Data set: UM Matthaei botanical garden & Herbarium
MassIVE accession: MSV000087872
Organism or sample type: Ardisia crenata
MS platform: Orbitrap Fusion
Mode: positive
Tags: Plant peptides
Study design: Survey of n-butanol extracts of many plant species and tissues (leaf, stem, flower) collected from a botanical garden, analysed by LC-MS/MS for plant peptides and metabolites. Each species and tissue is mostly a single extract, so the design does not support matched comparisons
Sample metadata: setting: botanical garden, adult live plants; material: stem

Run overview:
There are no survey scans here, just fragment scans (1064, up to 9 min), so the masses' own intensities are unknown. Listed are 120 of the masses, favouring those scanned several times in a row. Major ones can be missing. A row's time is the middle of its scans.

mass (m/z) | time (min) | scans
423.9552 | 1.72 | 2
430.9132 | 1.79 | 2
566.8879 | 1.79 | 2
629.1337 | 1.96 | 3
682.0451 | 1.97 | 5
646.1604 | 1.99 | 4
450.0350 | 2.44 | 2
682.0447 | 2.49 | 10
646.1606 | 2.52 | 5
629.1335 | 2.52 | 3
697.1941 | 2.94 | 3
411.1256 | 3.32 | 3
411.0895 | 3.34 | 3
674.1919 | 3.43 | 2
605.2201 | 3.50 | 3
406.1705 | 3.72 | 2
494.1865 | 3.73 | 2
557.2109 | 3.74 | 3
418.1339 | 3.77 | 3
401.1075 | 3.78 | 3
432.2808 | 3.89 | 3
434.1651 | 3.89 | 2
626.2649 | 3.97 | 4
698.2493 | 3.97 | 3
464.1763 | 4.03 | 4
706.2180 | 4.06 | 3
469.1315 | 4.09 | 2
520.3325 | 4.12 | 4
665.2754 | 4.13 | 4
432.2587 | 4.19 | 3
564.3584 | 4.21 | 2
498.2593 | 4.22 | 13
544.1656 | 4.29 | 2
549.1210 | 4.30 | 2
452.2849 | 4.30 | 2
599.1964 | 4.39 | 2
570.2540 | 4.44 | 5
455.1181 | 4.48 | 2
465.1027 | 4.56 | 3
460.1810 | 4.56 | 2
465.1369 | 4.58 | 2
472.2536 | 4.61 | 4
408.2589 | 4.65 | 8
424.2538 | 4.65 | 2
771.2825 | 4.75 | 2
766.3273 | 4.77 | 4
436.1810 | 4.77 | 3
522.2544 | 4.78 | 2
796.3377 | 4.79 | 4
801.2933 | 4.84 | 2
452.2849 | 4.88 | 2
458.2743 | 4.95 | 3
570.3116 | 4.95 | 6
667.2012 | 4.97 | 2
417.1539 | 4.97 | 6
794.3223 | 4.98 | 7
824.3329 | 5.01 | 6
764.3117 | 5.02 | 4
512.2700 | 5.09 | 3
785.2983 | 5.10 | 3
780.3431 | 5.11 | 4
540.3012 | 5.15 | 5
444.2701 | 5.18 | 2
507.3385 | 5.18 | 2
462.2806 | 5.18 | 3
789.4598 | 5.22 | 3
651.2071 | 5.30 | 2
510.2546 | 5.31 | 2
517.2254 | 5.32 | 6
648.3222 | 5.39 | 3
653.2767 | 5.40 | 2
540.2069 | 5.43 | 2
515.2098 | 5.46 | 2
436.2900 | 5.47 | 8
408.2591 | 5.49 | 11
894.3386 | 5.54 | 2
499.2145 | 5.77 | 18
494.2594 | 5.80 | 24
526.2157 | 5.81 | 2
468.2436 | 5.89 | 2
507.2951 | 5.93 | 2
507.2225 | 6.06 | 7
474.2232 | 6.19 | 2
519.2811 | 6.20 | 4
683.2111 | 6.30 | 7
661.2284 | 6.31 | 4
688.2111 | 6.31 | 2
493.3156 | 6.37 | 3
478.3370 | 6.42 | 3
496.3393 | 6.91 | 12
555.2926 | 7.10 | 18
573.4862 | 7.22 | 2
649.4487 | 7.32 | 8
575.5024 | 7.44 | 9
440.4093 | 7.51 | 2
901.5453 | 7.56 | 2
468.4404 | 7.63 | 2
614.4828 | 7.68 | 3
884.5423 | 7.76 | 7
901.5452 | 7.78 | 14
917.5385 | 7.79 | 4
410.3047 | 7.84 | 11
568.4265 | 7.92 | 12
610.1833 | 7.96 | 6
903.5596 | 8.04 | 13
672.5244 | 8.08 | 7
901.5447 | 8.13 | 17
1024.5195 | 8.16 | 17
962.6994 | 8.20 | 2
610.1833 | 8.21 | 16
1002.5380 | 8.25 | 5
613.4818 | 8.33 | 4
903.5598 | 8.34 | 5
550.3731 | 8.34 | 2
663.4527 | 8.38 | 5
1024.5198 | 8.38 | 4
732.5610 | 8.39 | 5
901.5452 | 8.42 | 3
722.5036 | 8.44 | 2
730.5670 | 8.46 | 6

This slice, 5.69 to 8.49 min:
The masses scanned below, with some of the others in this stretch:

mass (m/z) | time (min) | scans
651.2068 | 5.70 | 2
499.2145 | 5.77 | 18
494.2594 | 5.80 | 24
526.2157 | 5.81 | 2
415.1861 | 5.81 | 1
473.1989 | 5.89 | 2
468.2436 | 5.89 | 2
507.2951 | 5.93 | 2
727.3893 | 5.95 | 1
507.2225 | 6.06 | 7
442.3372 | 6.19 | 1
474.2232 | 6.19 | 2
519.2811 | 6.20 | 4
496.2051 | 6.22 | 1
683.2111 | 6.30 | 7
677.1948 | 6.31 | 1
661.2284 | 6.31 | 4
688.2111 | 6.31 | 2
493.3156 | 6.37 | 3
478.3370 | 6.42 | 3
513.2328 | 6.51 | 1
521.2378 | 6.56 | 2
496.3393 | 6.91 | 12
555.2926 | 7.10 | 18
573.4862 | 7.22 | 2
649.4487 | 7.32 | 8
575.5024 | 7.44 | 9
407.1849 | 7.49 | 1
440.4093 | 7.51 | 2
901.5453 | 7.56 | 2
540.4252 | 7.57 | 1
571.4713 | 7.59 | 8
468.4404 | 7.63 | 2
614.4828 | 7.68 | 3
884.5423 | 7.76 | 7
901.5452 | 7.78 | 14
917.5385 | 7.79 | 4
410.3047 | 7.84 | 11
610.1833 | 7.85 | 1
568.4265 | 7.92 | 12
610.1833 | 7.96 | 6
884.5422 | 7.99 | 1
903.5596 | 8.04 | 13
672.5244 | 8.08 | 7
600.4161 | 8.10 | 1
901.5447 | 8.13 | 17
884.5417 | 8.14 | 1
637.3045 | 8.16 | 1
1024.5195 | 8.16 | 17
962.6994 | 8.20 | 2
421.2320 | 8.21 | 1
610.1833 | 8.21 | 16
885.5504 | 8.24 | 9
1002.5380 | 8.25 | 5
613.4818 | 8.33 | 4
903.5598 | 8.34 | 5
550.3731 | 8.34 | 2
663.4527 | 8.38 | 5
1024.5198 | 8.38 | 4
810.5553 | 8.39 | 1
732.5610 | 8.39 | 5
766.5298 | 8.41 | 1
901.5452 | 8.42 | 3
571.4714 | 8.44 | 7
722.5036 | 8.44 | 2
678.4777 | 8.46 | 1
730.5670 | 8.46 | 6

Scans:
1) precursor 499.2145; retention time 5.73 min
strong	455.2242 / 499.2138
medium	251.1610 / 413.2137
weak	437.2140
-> C22H36NaO11+; most likely C22H36O11 as [M+Na]+. No structure assigned. Estimated probability 0.92.
Assigned peaks:
m/z 251.1610 C13H24NaO3+
m/z 413.2137 C19H34NaO8+ (loss of C3H2O3)
m/z 437.2140 C21H34NaO8+ (loss of CH2O3)
m/z 455.2242 C21H36NaO9+ (loss of CO2)
m/z 499.2138 C22H36NaO11+ precursor

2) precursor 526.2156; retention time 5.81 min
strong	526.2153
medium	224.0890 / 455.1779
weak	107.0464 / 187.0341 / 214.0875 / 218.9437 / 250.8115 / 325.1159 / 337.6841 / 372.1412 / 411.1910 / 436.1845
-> C25H33N3NaO8+; most likely C25H33N3O8 as [M+Na]+. No structure assigned. Estimated probability 0.98. Likely class: Peptidomimetics.
Assigned peaks:
m/z 107.0464 C5H8NaO+
m/z 187.0341 C6H7N2O5+
m/z 224.0890 C9H15NNaO4+
m/z 325.1159 C16H18N2NaO4+
m/z 411.1910 C23H27N2O5+ (loss of C2H6NNaO3)
m/z 436.1845 C22H27N3NaO5+ (loss of C3H6O3)
m/z 455.1779 C22H28N2NaO7+ (loss of C3H5NO)
m/z 526.2153 C25H33N3NaO8+ precursor

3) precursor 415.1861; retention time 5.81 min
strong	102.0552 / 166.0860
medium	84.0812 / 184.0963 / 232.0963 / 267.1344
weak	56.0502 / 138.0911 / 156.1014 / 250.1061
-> C22H27N2O6+; most likely C22H26N2O6 as [M+H]+. No structure assigned. Estimated probability 0.79.
Assigned peaks:
m/z 56.0502 C3H6N+
m/z 84.0812 C5H10N+
m/z 102.0552 C4H8NO2+
m/z 138.0911 C8H12NO+
m/z 156.1014 C8H14NO2+
m/z 166.0860 C9H12NO2+
m/z 184.0963 C9H14NO3+
m/z 232.0963 C13H14NO3+ (loss of C9H13NO3)
m/z 267.1344 C13H19N2O4+ (loss of C9H8O2)

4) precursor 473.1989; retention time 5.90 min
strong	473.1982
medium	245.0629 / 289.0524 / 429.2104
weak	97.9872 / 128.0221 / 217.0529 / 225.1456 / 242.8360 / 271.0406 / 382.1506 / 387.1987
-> C20H34NaO11+; most likely C20H34O11 as [M+Na]+. No structure assigned. Estimated probability 0.97. Likely class: Fatty Acyls.
Assigned peaks:
m/z 225.1456 C11H22NaO3+
m/z 245.0629 C8H14NaO7+
m/z 289.0524 C9H14NaO9+ (loss of C11H20O2)
m/z 387.1987 C17H32NaO8+ (loss of C3H2O3)
m/z 429.2104 C19H34NaO9+ (loss of CO2)
m/z 473.1982 C20H34NaO11+ precursor

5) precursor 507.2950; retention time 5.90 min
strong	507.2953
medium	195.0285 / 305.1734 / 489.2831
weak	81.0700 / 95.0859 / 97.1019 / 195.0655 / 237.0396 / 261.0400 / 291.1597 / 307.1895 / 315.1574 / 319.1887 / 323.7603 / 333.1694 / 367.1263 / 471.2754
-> Ion formula probably C28H43O8+.

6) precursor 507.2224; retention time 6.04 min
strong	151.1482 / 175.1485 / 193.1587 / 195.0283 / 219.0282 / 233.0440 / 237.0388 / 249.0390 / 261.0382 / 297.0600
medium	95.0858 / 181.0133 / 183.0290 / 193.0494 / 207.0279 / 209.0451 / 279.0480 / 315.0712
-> Ion formula probably C26H35O10+. Estimated probability 0.78.
Assigned peaks:
m/z 95.0858 C7H11+
m/z 151.1482 C11H19+
m/z 175.1485 C13H19+
m/z 181.0133 C8H5O5+
m/z 183.0290 C8H7O5+
m/z 193.0494 C10H9O4+
m/z 193.1587 C13H21O+
m/z 195.0283 C9H7O5+
m/z 207.0279 C10H7O5+
m/z 209.0451 C10H9O5+
m/z 219.0282 C11H7O5+
m/z 233.0440 C12H9O5+
m/z 237.0388 C11H9O6+
m/z 249.0390 C12H9O6+
m/z 297.0600 C13H13O8+
m/z 315.0712 C13H15O9+ (loss of C13H20O)

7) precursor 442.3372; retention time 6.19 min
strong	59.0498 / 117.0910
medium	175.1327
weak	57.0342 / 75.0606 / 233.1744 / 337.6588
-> Likely PPG (7), CC(O)COC(C)COC(C)COC(C)COC(C)COC(C)COC(C)CO (C21H44O8, [M+NH4]+). Estimated probability 0.85. Likely class: Organooxygen compounds.
Assigned peaks:
m/z 57.0342 C3H5O+
m/z 59.0498 C3H7O+
m/z 117.0910 C6H13O2+
m/z 175.1327 C9H19O3+
m/z 233.1744 C12H25O4+
Structure candidates for C21H44O8 [M+NH4]+, most likely first:
PPG (7), CC(O)COC(C)COC(C)COC(C)COC(C)COC(C)COC(C)CO 85%
CC(O)COCC(C)OCC(C)OCC(C)OCC(C)OCC(C)OCC(C)O 3%
not listed 12%

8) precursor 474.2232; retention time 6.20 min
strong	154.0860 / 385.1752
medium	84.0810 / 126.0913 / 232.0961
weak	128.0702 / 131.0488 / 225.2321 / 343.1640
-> By mass alone: 154.0860 C8H12NO2+, 128.0702 C6H10NO2+, 126.0913 C7H12NO+, 84.0810 C5H10N+. Possible markers: 84.0810 (lysine or pipecolate immonium).

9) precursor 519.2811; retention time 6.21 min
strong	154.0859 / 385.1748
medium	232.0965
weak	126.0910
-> By mass alone: 154.0859 C8H12NO2+, 126.0910 C7H12NO+. Candidate ion formulas, none certain: C26H39N4O7+ 0.25.

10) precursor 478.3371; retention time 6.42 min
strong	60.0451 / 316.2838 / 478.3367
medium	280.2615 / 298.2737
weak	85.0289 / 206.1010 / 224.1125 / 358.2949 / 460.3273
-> Tentatively the lipid HexCer 18:0;O2 (C24H47NO8, [M+H]+). Estimated probability 0.62.
Assigned peaks:
m/z 60.0451 C2H6NO+
m/z 85.0289 C4H5O2+
m/z 224.1125 C8H18NO6+
m/z 298.2737 C18H36NO2+ (loss of C6H12O6)
m/z 316.2838 C18H38NO3+ (loss of C6H10O5)
m/z 358.2949 C20H40NO4+ (loss of C4H8O4)
m/z 460.3273 C24H46NO7+ (loss of H2O)
m/z 478.3367 C24H48NO8+ precursor

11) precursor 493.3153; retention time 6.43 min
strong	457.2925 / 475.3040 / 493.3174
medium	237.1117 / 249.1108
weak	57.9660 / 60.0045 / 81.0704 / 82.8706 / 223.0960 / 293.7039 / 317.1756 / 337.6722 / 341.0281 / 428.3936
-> Ion formula probably C28H45O7+. This ion alone may not settle the call. Estimated probability 0.68.
Assigned peaks:
m/z 81.0704 C6H9+
m/z 223.0960 C12H15O4+
m/z 237.1117 C13H17O4+
m/z 317.1756 C19H25O4+ (loss of C9H20O3)
m/z 475.3040 C28H43O6+ (loss of H2O)
m/z 493.3174 C28H45O7+ precursor

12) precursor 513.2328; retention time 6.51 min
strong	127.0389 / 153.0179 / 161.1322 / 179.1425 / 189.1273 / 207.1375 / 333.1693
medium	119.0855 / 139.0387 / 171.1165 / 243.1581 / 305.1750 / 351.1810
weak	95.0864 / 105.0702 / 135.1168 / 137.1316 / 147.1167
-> Ion formula probably C25H37O11+. Estimated probability 0.83.
Assigned peaks:
m/z 95.0864 C7H11+
m/z 105.0702 C8H9+
m/z 119.0855 C9H11+
m/z 127.0389 C6H7O3+
m/z 135.1168 C10H15+
m/z 137.1316 C10H17+
m/z 139.0387 C7H7O3+
m/z 147.1167 C11H15+
m/z 153.0179 C7H5O4+
m/z 161.1322 C12H17+
m/z 171.1165 C13H15+
m/z 179.1425 C12H19O+
m/z 189.1273 C13H17O+
m/z 207.1375 C13H19O2+
m/z 305.1750 C18H25O4+
m/z 333.1693 C19H25O5+ (loss of C6H12O6)
m/z 351.1810 C19H27O6+ (loss of C6H10O5)

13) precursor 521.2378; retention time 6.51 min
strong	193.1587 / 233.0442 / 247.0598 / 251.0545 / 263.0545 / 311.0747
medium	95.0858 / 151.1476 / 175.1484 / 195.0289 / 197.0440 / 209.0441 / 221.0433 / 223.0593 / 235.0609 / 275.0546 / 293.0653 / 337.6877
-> The ion is C27H37O10+. Estimated probability 0.92.
Assigned peaks:
m/z 95.0858 C7H11+
m/z 151.1476 C11H19+
m/z 175.1484 C13H19+
m/z 193.1587 C13H21O+
m/z 195.0289 C9H7O5+
m/z 197.0440 C9H9O5+
m/z 209.0441 C10H9O5+
m/z 223.0593 C11H11O5+
m/z 233.0442 C12H9O5+
m/z 235.0609 C12H11O5+
m/z 247.0598 C13H11O5+
m/z 251.0545 C12H11O6+
m/z 263.0545 C13H11O6+
m/z 275.0546 C14H11O6+
m/z 293.0653 C14H13O7+

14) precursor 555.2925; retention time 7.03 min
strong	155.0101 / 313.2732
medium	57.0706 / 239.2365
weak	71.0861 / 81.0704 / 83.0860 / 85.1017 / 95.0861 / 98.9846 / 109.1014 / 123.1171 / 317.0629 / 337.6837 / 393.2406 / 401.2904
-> Likely the lipid LPI 16:0 (C25H49O12P, [M+H-H2O]+). Estimated probability 0.72.
Assigned peaks:
m/z 57.0706 C4H9+
m/z 71.0861 C5H11+
m/z 81.0704 C6H9+
m/z 83.0860 C6H11+
m/z 85.1017 C6H13+
m/z 95.0861 C7H11+
m/z 98.9846 H4O4P+
m/z 109.1014 C8H13+
m/z 123.1171 C9H15+
m/z 155.0101 C3H8O5P+
m/z 239.2365 C16H31O+
m/z 313.2732 C19H37O3+
m/z 317.0629 C9H18O10P+
m/z 393.2406 C19H38O6P+ (loss of C6H10O5)
m/z 401.2904 C22H41O6+ (loss of C3H7O5P)

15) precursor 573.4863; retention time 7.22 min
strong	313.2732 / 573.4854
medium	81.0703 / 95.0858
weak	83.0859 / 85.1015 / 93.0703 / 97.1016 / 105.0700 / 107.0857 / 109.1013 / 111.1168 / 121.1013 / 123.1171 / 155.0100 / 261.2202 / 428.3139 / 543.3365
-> Ion formula probably C37H65O4+.
Assigned peaks:
m/z 81.0703 C6H9+
m/z 83.0859 C6H11+
m/z 85.1015 C6H13+
m/z 93.0703 C7H9+
m/z 95.0858 C7H11+
m/z 97.1016 C7H13+
m/z 105.0700 C8H9+
m/z 107.0857 C8H11+
m/z 109.1013 C8H13+
m/z 111.1168 C8H15+
m/z 121.1013 C9H13+
m/z 123.1171 C9H15+
m/z 313.2732 C19H37O3+
m/z 573.4854 C37H65O4+ precursor

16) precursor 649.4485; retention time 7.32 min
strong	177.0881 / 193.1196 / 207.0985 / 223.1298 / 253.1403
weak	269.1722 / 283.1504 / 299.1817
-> Unassigned.

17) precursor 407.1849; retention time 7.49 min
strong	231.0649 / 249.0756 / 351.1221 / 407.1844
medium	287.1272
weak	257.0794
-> The ion is C25H27O5+. Estimated probability 1.00. Likely class: Flavonoids.
Assigned peaks:
m/z 231.0649 C13H11O4+ (loss of C12H16O)
m/z 249.0756 C13H13O5+ (loss of C12H14)
m/z 287.1272 C17H19O4+ (loss of C8H8O)
m/z 351.1221 C21H19O5+ (loss of C4H8)
m/z 407.1844 C25H27O5+ precursor

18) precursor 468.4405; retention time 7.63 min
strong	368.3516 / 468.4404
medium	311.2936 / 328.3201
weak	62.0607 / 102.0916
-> Likely CCCCCCCCCCCCCCCCCC(=O)OCCN1C(C)(C)CC(O)CC1(C)C or a close isomer (C29H57NO3, [M+H]+). Estimated probability 0.71. Likely class: Fatty Acyls.
Assigned peaks:
m/z 62.0607 C2H8NO+
m/z 102.0916 C5H12NO+
m/z 311.2936 C20H39O2+ (loss of C9H19NO)
m/z 328.3201 C20H42NO2+ (loss of C9H16O)
m/z 368.3516 C23H46NO2+ (loss of C6H12O)
m/z 468.4404 C29H58NO3+ precursor

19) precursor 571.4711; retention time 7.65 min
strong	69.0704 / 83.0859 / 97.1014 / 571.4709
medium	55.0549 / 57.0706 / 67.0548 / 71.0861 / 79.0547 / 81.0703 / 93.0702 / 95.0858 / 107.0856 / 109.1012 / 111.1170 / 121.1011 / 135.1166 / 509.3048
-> Ion formula probably C37H63O4+.
Assigned peaks:
m/z 55.0549 C4H7+
m/z 57.0706 C4H9+
m/z 67.0548 C5H7+
m/z 69.0704 C5H9+
m/z 71.0861 C5H11+
m/z 79.0547 C6H7+
m/z 81.0703 C6H9+
m/z 83.0859 C6H11+
m/z 93.0702 C7H9+
m/z 95.0858 C7H11+
m/z 97.1014 C7H13+
m/z 107.0856 C8H11+
m/z 109.1012 C8H13+
m/z 111.1170 C8H15+
m/z 121.1011 C9H13+
m/z 135.1166 C10H15+
m/z 571.4709 C37H63O4+ precursor

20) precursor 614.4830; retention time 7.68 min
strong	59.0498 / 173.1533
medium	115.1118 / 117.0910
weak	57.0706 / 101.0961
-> C31H68NO10+; most likely C31H64O10 as [M+NH4]+. No structure assigned. Estimated probability 0.95. Likely class: Organooxygen compounds.
Assigned peaks:
m/z 57.0706 C4H9+
m/z 59.0498 C3H7O+
m/z 101.0961 C6H13O+
m/z 115.1118 C7H15O+
m/z 117.0910 C6H13O2+
m/z 173.1533 C10H21O2+
Structure candidates for C31H64O10 [M+NH4]+, most likely first:
CCCCOCC(C)OCC(C)OCC(C)OCC(C)OCC(C)OCC(C)OCC(C)OCC(C)OCC(C)O 46%
CCCCOC(C)COC(C)COC(C)COC(C)COC(C)COC(C)COC(C)COC(C)COC(C)CO 9%
not listed 45%

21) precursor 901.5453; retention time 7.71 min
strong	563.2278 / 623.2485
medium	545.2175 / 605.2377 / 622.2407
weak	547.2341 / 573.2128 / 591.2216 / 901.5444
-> Tentatively C=CC1=C(C)C2=NC1=CC1=NC(=C(CC)C1=CO)C=c1[nH]c3c(c1C)C(=O)C(O)(C(=O)OC)C=3C1=NC(=C2)C(C)C1CCC(=O)OCC=C(C)CCCC(C)CCCC(C)CCCC(C)C or a related isomer (C55H72N4O7, [M+H]+). Estimated probability 0.51.
Assigned peaks:
m/z 545.2175 C33H29N4O4+
m/z 547.2341 C33H31N4O4+
m/z 563.2278 C33H31N4O5+
m/z 573.2128 C34H29N4O5+
m/z 622.2407 C35H34N4O7+•
m/z 623.2485 C35H35N4O7+
m/z 901.5444 C55H73N4O7+ precursor

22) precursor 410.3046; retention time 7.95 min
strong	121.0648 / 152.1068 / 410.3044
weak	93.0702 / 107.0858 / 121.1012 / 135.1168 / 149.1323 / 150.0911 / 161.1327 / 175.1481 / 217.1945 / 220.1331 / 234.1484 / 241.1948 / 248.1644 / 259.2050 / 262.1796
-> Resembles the [M+H]+ spectrum of FA 18:4 amide of tyramine (m/z 396.2897); the precursor differs by +CH2. Ion C27H40NO2+, neutral C27H39NO2. Most simply one more CH2 (methylated form or homolog), position undetermined. Treat the relationship as a lead only.
Assigned peaks:
m/z 93.0702 C7H9+
m/z 107.0858 C8H11+
m/z 121.0648 C8H9O+
m/z 121.1012 C9H13+
m/z 135.1168 C10H15+
m/z 149.1323 C11H17+
m/z 150.0911 C9H12NO+
m/z 152.1068 C9H14NO+
m/z 161.1327 C12H17+
m/z 175.1481 C13H19+
m/z 217.1945 C16H25+ (loss of C11H15NO2)
m/z 220.1331 C13H18NO2+ (loss of C14H22)
m/z 234.1484 C14H20NO2+ (loss of C13H20)
m/z 241.1948 C18H25+ (loss of C9H15NO2)
m/z 248.1644 C15H22NO2+ (loss of C12H18)
m/z 259.2050 C18H27O+ (loss of C9H13NO)
m/z 262.1796 C16H24NO2+ (loss of C11H16)
m/z 410.3044 C27H40NO2+ precursor

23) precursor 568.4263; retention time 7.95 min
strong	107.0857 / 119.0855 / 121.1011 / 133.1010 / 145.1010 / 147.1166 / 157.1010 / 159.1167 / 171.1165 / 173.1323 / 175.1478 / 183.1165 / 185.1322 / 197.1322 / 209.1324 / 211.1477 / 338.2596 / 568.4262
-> By mass alone: 173.1323 C13H17+, 171.1165 C13H15+, 159.1167 C12H15+, 157.1010 C12H13+, 147.1166 C11H15+, 145.1010 C11H13+, 133.1010 C10H13+, 121.1011 C9H13+, 119.0855 C9H11+, 107.0857 C8H11+. Candidate ion formulas, none certain: C38H54N3O+ 0.18.

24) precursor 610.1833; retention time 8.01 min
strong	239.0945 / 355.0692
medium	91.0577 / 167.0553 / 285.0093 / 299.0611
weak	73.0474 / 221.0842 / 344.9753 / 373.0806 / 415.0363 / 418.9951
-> Reads as siloxane background ion. Estimated probability 0.95.

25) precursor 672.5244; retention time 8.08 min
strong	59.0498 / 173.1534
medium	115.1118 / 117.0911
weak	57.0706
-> C34H74NO11+; most likely C34H70O11 as [M+NH4]+. No structure assigned. Estimated probability 0.98. Likely class: Organooxygen compounds.
Assigned peaks:
m/z 57.0706 C4H9+
m/z 59.0498 C3H7O+
m/z 115.1118 C7H15O+
m/z 117.0911 C6H13O2+
m/z 173.1534 C10H21O2+
Structure candidates for C34H70O11 [M+NH4]+, most likely first:
CCCCOC(C)COC(C)COC(C)COC(C)COC(C)COC(C)COC(C)COC(C)COC(C)COC(C)CO 20%
CCCCOCC(C)OCC(C)OCC(C)OCC(C)OCC(C)OCC(C)OCC(C)OCC(C)OCC(C)OCC(C)O (in silico) 18%
not listed 62%

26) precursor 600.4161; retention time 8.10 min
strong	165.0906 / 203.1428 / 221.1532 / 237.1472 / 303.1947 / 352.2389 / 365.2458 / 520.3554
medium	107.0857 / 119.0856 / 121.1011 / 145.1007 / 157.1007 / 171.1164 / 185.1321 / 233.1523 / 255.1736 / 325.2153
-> By mass alone: 171.1164 C13H15+, 121.1011 C9H13+, 119.0856 C9H11+, 107.0857 C8H11+.

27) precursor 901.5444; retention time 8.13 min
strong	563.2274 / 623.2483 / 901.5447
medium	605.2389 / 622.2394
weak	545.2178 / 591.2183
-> Tentatively C=CC1=C(C)C2=NC1=CC1=NC(=C(CC)C1=CO)C=c1[nH]c3c(c1C)C(=O)C(O)(C(=O)OC)C=3C1=NC(=C2)C(C)C1CCC(=O)OCC=C(C)CCCC(C)CCCC(C)CCCC(C)C or a related isomer (C55H72N4O7, [M+H]+). Estimated probability 0.51.
Assigned peaks:
m/z 545.2178 C33H29N4O4+
m/z 563.2274 C33H31N4O5+
m/z 605.2389 C35H33N4O6+
m/z 623.2483 C35H35N4O7+
m/z 901.5447 C55H73N4O7+ precursor

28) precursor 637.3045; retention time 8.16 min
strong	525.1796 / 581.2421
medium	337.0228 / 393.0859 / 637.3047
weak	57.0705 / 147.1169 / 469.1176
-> Mass differences fit C4H8 to 581.2421. Candidate ion formulas, none certain: C33H51O8P2+ 0.33.

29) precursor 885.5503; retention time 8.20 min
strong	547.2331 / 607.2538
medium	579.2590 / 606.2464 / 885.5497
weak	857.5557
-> Tentatively Pheophytin-b, C=Cc1c(C)c2cc3nc(c4c5[nH]c(cc6nc(cc1[nH]2)C(C=O)=C6CC)c(C)c5C(=O)C4C(=O)OC)C(CCC(=O)OCC=C(C)CCCC(C)CCCC(C)CCCC(C)C)C3C or a related isomer (C55H72N4O6, [M+H]+). Estimated probability 0.67. Likely class: Tetrapyrroles and derivatives.
Assigned peaks:
m/z 547.2331 C33H31N4O4+
m/z 579.2590 C34H35N4O5+
m/z 606.2464 C35H34N4O6+•
m/z 607.2538 C35H35N4O6+
m/z 857.5557 C54H73N4O5+ (loss of CO)
m/z 885.5497 C55H73N4O6+ precursor

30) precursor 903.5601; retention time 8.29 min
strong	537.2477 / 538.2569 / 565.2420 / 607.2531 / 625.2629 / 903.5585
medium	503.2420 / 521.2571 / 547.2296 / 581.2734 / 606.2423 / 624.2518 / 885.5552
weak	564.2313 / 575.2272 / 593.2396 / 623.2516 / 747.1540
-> Ion formula probably C55H75N4O7+.

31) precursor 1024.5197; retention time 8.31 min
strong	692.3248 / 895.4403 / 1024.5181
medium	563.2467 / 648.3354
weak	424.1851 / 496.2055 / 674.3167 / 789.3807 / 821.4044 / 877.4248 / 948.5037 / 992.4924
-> Likely C=C1C(=O)NC(C)C(=O)N(C)C(C)C(=O)NC(C(OC(=O)C(NC(=O)CC)C(O)C(C)C)C(C)C)C(=O)N(C)C(C(C)OC)C(=O)OC(C(C)C)C(NC(C)=O)C(=O)OC(Cc2ccccc2)C(=O)N1C or a close isomer (C49H75N7O15, [M+Na]+). Estimated probability 0.89.
Assigned peaks:
m/z 877.4248 C46H61N4O13+
m/z 895.4403 C43H64N6NaO13+ (loss of C6H11NO2)
m/z 948.5037 C47H71N7NaO12+ (loss of C2H4O3)
m/z 992.4924 C48H71N7NaO14+ (loss of CH4O)
m/z 1024.5181 C49H75N7NaO15+ precursor
Structure candidates for C49H75N7O15 [M+Na]+, most likely first:
C=C1C(=O)NC(C)C(=O)N(C)C(C)C(=O)NC(C(OC(=O)C(NC(=O)CC)C(O)C(C)C)C(C)C)C(=O)N(C)C(C(C)OC)C(=O)OC(C(C)C)C(NC(C)=O)C(=O)OC(Cc2ccccc2)C(=O)N1C 36%
C=C(C(=O)NC(C)C(=O)N(C)C(C)C(=O)NC(C(=O)N(C)C(C(=O)O)C(C)OC)C(OC(=O)C(NC(=O)CC)C(O)C(C)C)C(C)C)N(C)C(=O)C(Cc1ccccc1)OC(=O)C(=CC(C)C)NC(C)=O 8%
not listed 56%

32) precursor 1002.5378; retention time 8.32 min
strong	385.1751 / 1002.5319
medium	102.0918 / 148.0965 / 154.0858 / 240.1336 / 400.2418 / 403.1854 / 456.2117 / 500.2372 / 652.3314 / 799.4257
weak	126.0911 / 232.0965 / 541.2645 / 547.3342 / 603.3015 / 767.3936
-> Level 3: C49H75N7O15 | [M+H]+ | C=C1C(=O)NC(C)C(=O)N(C)C(C)C(=O)NC(C(OC(=O)C(NC(=O)CC)C(O)C(C)C)C(C)C)C(=O)N(C)C(C(C)OC)C(=O)OC(C(C)C)C(NC(C)=O)C(=O)OC(Cc2ccccc2)C(=O)N1C or isomer. Class: Peptidomimetics.
Assigned peaks:
m/z 154.0858 C8H12NO2+
m/z 232.0965 C13H14NO3+
m/z 240.1336 C11H18N3O3+
m/z 385.1751 C21H25N2O5+
m/z 500.2372 C38H30N+
m/z 1002.5319 C49H76N7O15+ precursor

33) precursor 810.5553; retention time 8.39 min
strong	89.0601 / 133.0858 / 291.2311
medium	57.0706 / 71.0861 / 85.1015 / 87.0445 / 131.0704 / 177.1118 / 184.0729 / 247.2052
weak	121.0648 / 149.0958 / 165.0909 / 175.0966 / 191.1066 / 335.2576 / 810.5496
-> C41H80NO14+; most likely C41H76O14 as [M+NH4]+. No structure assigned. Estimated probability 0.92. Likely class: Phenol ethers.
Assigned peaks:
m/z 57.0706 C4H9+
m/z 71.0861 C5H11+
m/z 85.1015 C6H13+
m/z 87.0445 C4H7O2+
m/z 89.0601 C4H9O2+
m/z 121.0648 C8H9O+
m/z 131.0704 C6H11O3+
m/z 133.0858 C6H13O3+
m/z 149.0958 C10H13O+
m/z 165.0909 C10H13O2+
m/z 175.0966 C8H15O4+
m/z 177.1118 C8H17O4+
m/z 191.1066 C12H15O2+
m/z 247.2052 C17H27O+
m/z 291.2311 C19H31O2+
m/z 335.2576 C21H35O3+
m/z 810.5496 C41H80NO14+ precursor
Structure candidates for C41H76O14 [M+NH4]+, most likely first:
CCCCCCCCCc1ccc(OCCOCCOCCOCCOCCOCCOCCOCCOCCOCCOCCOCCOCCO)cc1 46%
CCCCCCC(C)(C)c1ccc(OCCOCCOCCOCCOCCOCCOCCOCCOCCOCCOCCOCCOCCO)cc1 7%
CCC(C)CCC(CC)c1ccc(OCCOCCOCCOCCOCCOCCOCCOCCOCCOCCOCCOCCOCCO)cc1 5%
CCCCCC(C)(CC)c1ccc(OCCOCCOCCOCCOCCOCCOCCOCCOCCOCCOCCOCCOCCO)cc1 4%
not listed 38%

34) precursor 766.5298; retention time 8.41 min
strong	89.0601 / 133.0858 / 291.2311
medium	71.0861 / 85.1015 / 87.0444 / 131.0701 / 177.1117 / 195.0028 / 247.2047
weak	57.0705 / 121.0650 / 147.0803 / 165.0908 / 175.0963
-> Tentatively CCCCCCCCCc1ccc(OCCOCCOCCOCCOCCOCCOCCOCCOCCOCCOCCOCCO)cc1 or a related isomer (C39H72O13, [M+NH4]+). Estimated probability 0.52.
Assigned peaks:
m/z 57.0705 C4H9+
m/z 71.0861 C5H11+
m/z 85.1015 C6H13+
m/z 87.0444 C4H7O2+
m/z 89.0601 C4H9O2+
m/z 121.0650 C8H9O+
m/z 131.0701 C6H11O3+
m/z 133.0858 C6H13O3+
m/z 147.0803 C10H11O+
m/z 165.0908 C10H13O2+
m/z 175.0963 C8H15O4+
m/z 177.1117 C8H17O4+
m/z 247.2047 C17H27O+
m/z 291.2311 C19H31O2+
Structure candidates for C39H72O13 [M+NH4]+, most likely first:
CCCCCCCCCc1ccc(OCCOCCOCCOCCOCCOCCOCCOCCOCCOCCOCCOCCO)cc1 33%
CCCCCCC(C)(C)c1ccc(OCCOCCOCCOCCOCCOCCOCCOCCOCCOCCOCCOCCO)cc1 4%
not listed 63%

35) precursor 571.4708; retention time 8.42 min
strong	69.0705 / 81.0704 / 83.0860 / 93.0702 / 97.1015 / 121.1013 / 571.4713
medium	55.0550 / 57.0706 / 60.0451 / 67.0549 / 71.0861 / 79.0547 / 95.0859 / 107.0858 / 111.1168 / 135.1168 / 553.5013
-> Ion formula probably C37H63O4+.
Assigned peaks:
m/z 55.0550 C4H7+
m/z 57.0706 C4H9+
m/z 67.0549 C5H7+
m/z 69.0705 C5H9+
m/z 71.0861 C5H11+
m/z 79.0547 C6H7+
m/z 81.0704 C6H9+
m/z 83.0860 C6H11+
m/z 93.0702 C7H9+
m/z 95.0859 C7H11+
m/z 97.1015 C7H13+
m/z 107.0858 C8H11+
m/z 111.1168 C8H15+
m/z 121.1013 C9H13+
m/z 135.1168 C10H15+
m/z 571.4713 C37H63O4+ precursor

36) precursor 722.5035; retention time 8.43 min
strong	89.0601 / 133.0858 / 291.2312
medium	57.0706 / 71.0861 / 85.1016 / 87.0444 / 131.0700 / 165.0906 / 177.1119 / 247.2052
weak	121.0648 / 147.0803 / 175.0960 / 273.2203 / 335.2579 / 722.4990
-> Tentatively CCCCCCCCCc1ccc(OCCOCCOCCOCCOCCOCCOCCOCCOCCOCCOCCO)cc1 or a related isomer (C37H68O12, [M+NH4]+). Estimated probability 0.53. Likely class: Phenol ethers.
Assigned peaks:
m/z 57.0706 C4H9+
m/z 71.0861 C5H11+
m/z 85.1016 C6H13+
m/z 87.0444 C4H7O2+
m/z 89.0601 C4H9O2+
m/z 121.0648 C8H9O+
m/z 131.0700 C6H11O3+
m/z 133.0858 C6H13O3+
m/z 147.0803 C10H11O+
m/z 165.0906 C10H13O2+
m/z 175.0960 C8H15O4+
m/z 177.1119 C8H17O4+
m/z 247.2052 C17H27O+
m/z 291.2312 C19H31O2+
m/z 335.2579 C21H35O3+
m/z 722.4990 C37H72NO12+ precursor
Structure candidates for C37H68O12 [M+NH4]+, most likely first:
CCCCCCCCCc1ccc(OCCOCCOCCOCCOCCOCCOCCOCCOCCOCCOCCO)cc1 37%
CCCCCCC(C)(C)c1ccc(OCCOCCOCCOCCOCCOCCOCCOCCOCCOCCOCCO)cc1 11%
CCC(C)CCC(CC)c1ccc(OCCOCCOCCOCCOCCOCCOCCOCCOCCOCCOCCO)cc1 6%
not listed 46%

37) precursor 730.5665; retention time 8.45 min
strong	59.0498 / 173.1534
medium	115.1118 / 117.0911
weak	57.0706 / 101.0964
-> C37H80NO12+; most likely C37H76O12 as [M+NH4]+. No structure assigned. Estimated probability 0.88. Likely class: Organooxygen compounds.
Assigned peaks:
m/z 57.0706 C4H9+
m/z 59.0498 C3H7O+
m/z 101.0964 C6H13O+
m/z 115.1118 C7H15O+
m/z 117.0911 C6H13O2+
m/z 173.1534 C10H21O2+
Structure candidates for C37H76O12 [M+NH4]+, most likely first:
CCCCOCC(C)OCC(C)OCC(C)OCC(C)OCC(C)OCC(C)OCC(C)OCC(C)OCC(C)OCC(C)OCC(C)O 19%
CCCCOC(C)COC(C)COC(C)COC(C)COC(C)COC(C)COC(C)COC(C)COC(C)COC(C)COC(C)CO 19%
CCCCOCCCOCCCOCCCOCCCOCCCOCCCOCCCOCCCOCCCOCCCOCCCO 3%
not listed 59%

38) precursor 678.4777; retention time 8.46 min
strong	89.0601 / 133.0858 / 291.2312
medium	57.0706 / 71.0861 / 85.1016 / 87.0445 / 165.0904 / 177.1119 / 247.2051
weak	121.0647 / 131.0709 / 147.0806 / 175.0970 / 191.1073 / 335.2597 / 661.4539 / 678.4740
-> Tentatively CCCCCCCCCc1ccc(OCCOCCOCCOCCOCCOCCOCCOCCOCCOCCO)cc1 or a related isomer (C35H64O11, [M+NH4]+). Estimated probability 0.52.
Assigned peaks:
m/z 57.0706 C4H9+
m/z 71.0861 C5H11+
m/z 85.1016 C6H13+
m/z 87.0445 C4H7O2+
m/z 89.0601 C4H9O2+
m/z 121.0647 C8H9O+
m/z 131.0709 C6H11O3+
m/z 133.0858 C6H13O3+
m/z 147.0806 C10H11O+
m/z 165.0904 C10H13O2+
m/z 175.0970 C8H15O4+
m/z 177.1119 C8H17O4+
m/z 191.1073 C12H15O2+
m/z 247.2051 C17H27O+
m/z 291.2312 C19H31O2+
m/z 661.4539 C35H65O11+ (loss of NH3)
m/z 678.4740 C35H68NO11+ precursor
Structure candidates for C35H64O11 [M+NH4]+, most likely first:
CCCCCCCCCc1ccc(OCCOCCOCCOCCOCCOCCOCCOCCOCCOCCO)cc1 18%
CCCCCCC(C)(C)c1ccc(OCCOCCOCCOCCOCCOCCOCCOCCOCCOCCO)cc1 14%
CC(C)CC(C)CC(C)c1ccc(OCCOCCOCCOCCOCCOCCOCCOCCOCCOCCO)cc1 6%
not listed 62%

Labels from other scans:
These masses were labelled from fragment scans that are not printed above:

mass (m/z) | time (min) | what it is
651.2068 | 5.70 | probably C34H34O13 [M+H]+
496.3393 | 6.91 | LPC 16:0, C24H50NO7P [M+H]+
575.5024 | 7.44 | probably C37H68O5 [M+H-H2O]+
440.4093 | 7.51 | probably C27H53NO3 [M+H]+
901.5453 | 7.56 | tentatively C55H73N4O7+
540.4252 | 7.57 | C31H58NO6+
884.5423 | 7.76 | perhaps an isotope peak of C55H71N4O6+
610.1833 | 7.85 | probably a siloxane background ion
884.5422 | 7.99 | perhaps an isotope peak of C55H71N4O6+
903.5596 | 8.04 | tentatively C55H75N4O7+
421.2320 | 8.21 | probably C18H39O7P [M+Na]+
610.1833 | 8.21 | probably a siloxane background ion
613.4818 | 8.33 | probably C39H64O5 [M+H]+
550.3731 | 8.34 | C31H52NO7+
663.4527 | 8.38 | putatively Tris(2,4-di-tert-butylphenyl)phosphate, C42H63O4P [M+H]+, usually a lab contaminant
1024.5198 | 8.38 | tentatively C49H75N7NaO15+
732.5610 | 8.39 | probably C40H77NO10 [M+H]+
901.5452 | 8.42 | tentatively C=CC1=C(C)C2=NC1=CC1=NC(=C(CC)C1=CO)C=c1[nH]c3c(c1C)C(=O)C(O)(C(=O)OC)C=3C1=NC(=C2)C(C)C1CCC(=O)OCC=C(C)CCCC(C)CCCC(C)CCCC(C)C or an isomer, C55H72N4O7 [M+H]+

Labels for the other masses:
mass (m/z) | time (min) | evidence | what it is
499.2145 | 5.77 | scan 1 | probably C22H36O11 [M+Na]+
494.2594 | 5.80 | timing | probably [M+NH4]+ of the molecule that gives 499.2145 (C22H36O11)
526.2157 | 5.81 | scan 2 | probably C25H33N3O8 [M+Na]+
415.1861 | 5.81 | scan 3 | probably C22H26N2O6 [M+H]+
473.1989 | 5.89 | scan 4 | probably C20H34O11 [M+Na]+
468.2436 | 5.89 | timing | probably [M+NH4]+ of the molecule that gives 473.1989 (C20H34O11)
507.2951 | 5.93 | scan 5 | tentatively C28H43O8+
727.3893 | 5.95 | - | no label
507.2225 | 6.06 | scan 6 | tentatively C26H35O10+
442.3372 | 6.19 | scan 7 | likely PPG (7), C21H44O8 [M+NH4]+, usually a lab contaminant
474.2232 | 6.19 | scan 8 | no label
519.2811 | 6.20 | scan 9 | no label
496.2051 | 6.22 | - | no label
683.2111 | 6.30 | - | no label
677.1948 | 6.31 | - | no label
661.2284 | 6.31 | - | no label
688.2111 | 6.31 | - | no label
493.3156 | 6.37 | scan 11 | tentatively C28H45O7+
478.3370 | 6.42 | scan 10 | tentatively HexCer 18:0;O2, C24H47NO8 [M+H]+
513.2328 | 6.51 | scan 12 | tentatively C25H37O11+
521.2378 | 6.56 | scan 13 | C27H37O10+
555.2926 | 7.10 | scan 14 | likely LPI 16:0, C25H49O12P [M+H-H2O]+
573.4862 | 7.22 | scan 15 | tentatively C37H65O4+
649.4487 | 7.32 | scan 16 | no label
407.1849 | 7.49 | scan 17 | C25H27O5+
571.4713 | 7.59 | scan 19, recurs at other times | tentatively C37H63O4+ (perhaps background, or a peak's tail)
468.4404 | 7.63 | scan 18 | likely CCCCCCCCCCCCCCCCCC(=O)OCCN1C(C)(C)CC(O)CC1(C)C or an isomer, C29H57NO3 [M+H]+, usually a lab contaminant
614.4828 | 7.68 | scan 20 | probably C31H64O10 [M+NH4]+
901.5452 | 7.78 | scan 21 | tentatively C=CC1=C(C)C2=NC1=CC1=NC(=C(CC)C1=CO)C=c1[nH]c3c(c1C)C(=O)C(O)(C(=O)OC)C=3C1=NC(=C2)C(C)C1CCC(=O)OCC=C(C)CCCC(C)CCCC(C)CCCC(C)C or an isomer, C55H72N4O7 [M+H]+
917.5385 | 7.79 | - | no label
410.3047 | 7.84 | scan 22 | probably C27H39NO2 [M+H]+
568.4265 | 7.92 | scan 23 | no label
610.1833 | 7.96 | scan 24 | probably a siloxane background ion
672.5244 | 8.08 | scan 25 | probably C34H70O11 [M+NH4]+
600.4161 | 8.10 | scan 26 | no label
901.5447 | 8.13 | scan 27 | tentatively C=CC1=C(C)C2=NC1=CC1=NC(=C(CC)C1=CO)C=c1[nH]c3c(c1C)C(=O)C(O)(C(=O)OC)C=3C1=NC(=C2)C(C)C1CCC(=O)OCC=C(C)CCCC(C)CCCC(C)CCCC(C)C or an isomer, C55H72N4O7 [M+H]+
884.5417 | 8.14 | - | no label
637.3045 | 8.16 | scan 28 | no label
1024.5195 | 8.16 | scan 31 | likely C=C1C(=O)NC(C)C(=O)N(C)C(C)C(=O)NC(C(OC(=O)C(NC(=O)CC)C(O)C(C)C)C(C)C)C(=O)N(C)C(C(C)OC)C(=O)OC(C(C)C)C(NC(C)=O)C(=O)OC(Cc2ccccc2)C(=O)N1C or an isomer, C49H75N7O15 [M+Na]+
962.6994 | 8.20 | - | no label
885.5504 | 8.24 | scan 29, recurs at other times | tentatively Pheophytin-b or an isomer, C55H72N4O6 [M+H]+ (perhaps background, or a peak's tail)
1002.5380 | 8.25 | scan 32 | tentatively C=C1C(=O)NC(C)C(=O)N(C)C(C)C(=O)NC(C(OC(=O)C(NC(=O)CC)C(O)C(C)C)C(C)C)C(=O)N(C)C(C(C)OC)C(=O)OC(C(C)C)C(NC(C)=O)C(=O)OC(Cc2ccccc2)C(=O)N1C or an isomer, C49H75N7O15 [M+H]+
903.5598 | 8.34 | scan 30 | tentatively C55H75N4O7+
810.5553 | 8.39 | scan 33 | probably C41H76O14 [M+NH4]+
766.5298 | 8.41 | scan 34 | tentatively CCCCCCCCCc1ccc(OCCOCCOCCOCCOCCOCCOCCOCCOCCOCCOCCOCCO)cc1 or an isomer, C39H72O13 [M+NH4]+, usually a lab contaminant
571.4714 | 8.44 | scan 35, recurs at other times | tentatively C37H63O4+ (perhaps background, or a peak's tail)
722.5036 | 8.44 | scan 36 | tentatively CCCCCCCCCc1ccc(OCCOCCOCCOCCOCCOCCOCCOCCOCCOCCOCCO)cc1 or an isomer, C37H68O12 [M+NH4]+, usually a lab contaminant
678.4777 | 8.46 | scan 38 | tentatively CCCCCCCCCc1ccc(OCCOCCOCCOCCOCCOCCOCCOCCOCCOCCO)cc1 or an isomer, C35H64O11 [M+NH4]+, usually a lab contaminant
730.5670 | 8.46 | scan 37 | probably C37H76O12 [M+NH4]+

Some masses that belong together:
- At 5.77 min, 2 masses probably come from one molecule, C22H36O11: 499.2145 [M+Na]+ and 494.2594 [M+NH4]+.
- At 5.89 min, 2 masses probably come from one molecule, C20H34O11: 473.1989 [M+Na]+ and 468.2436 [M+NH4]+.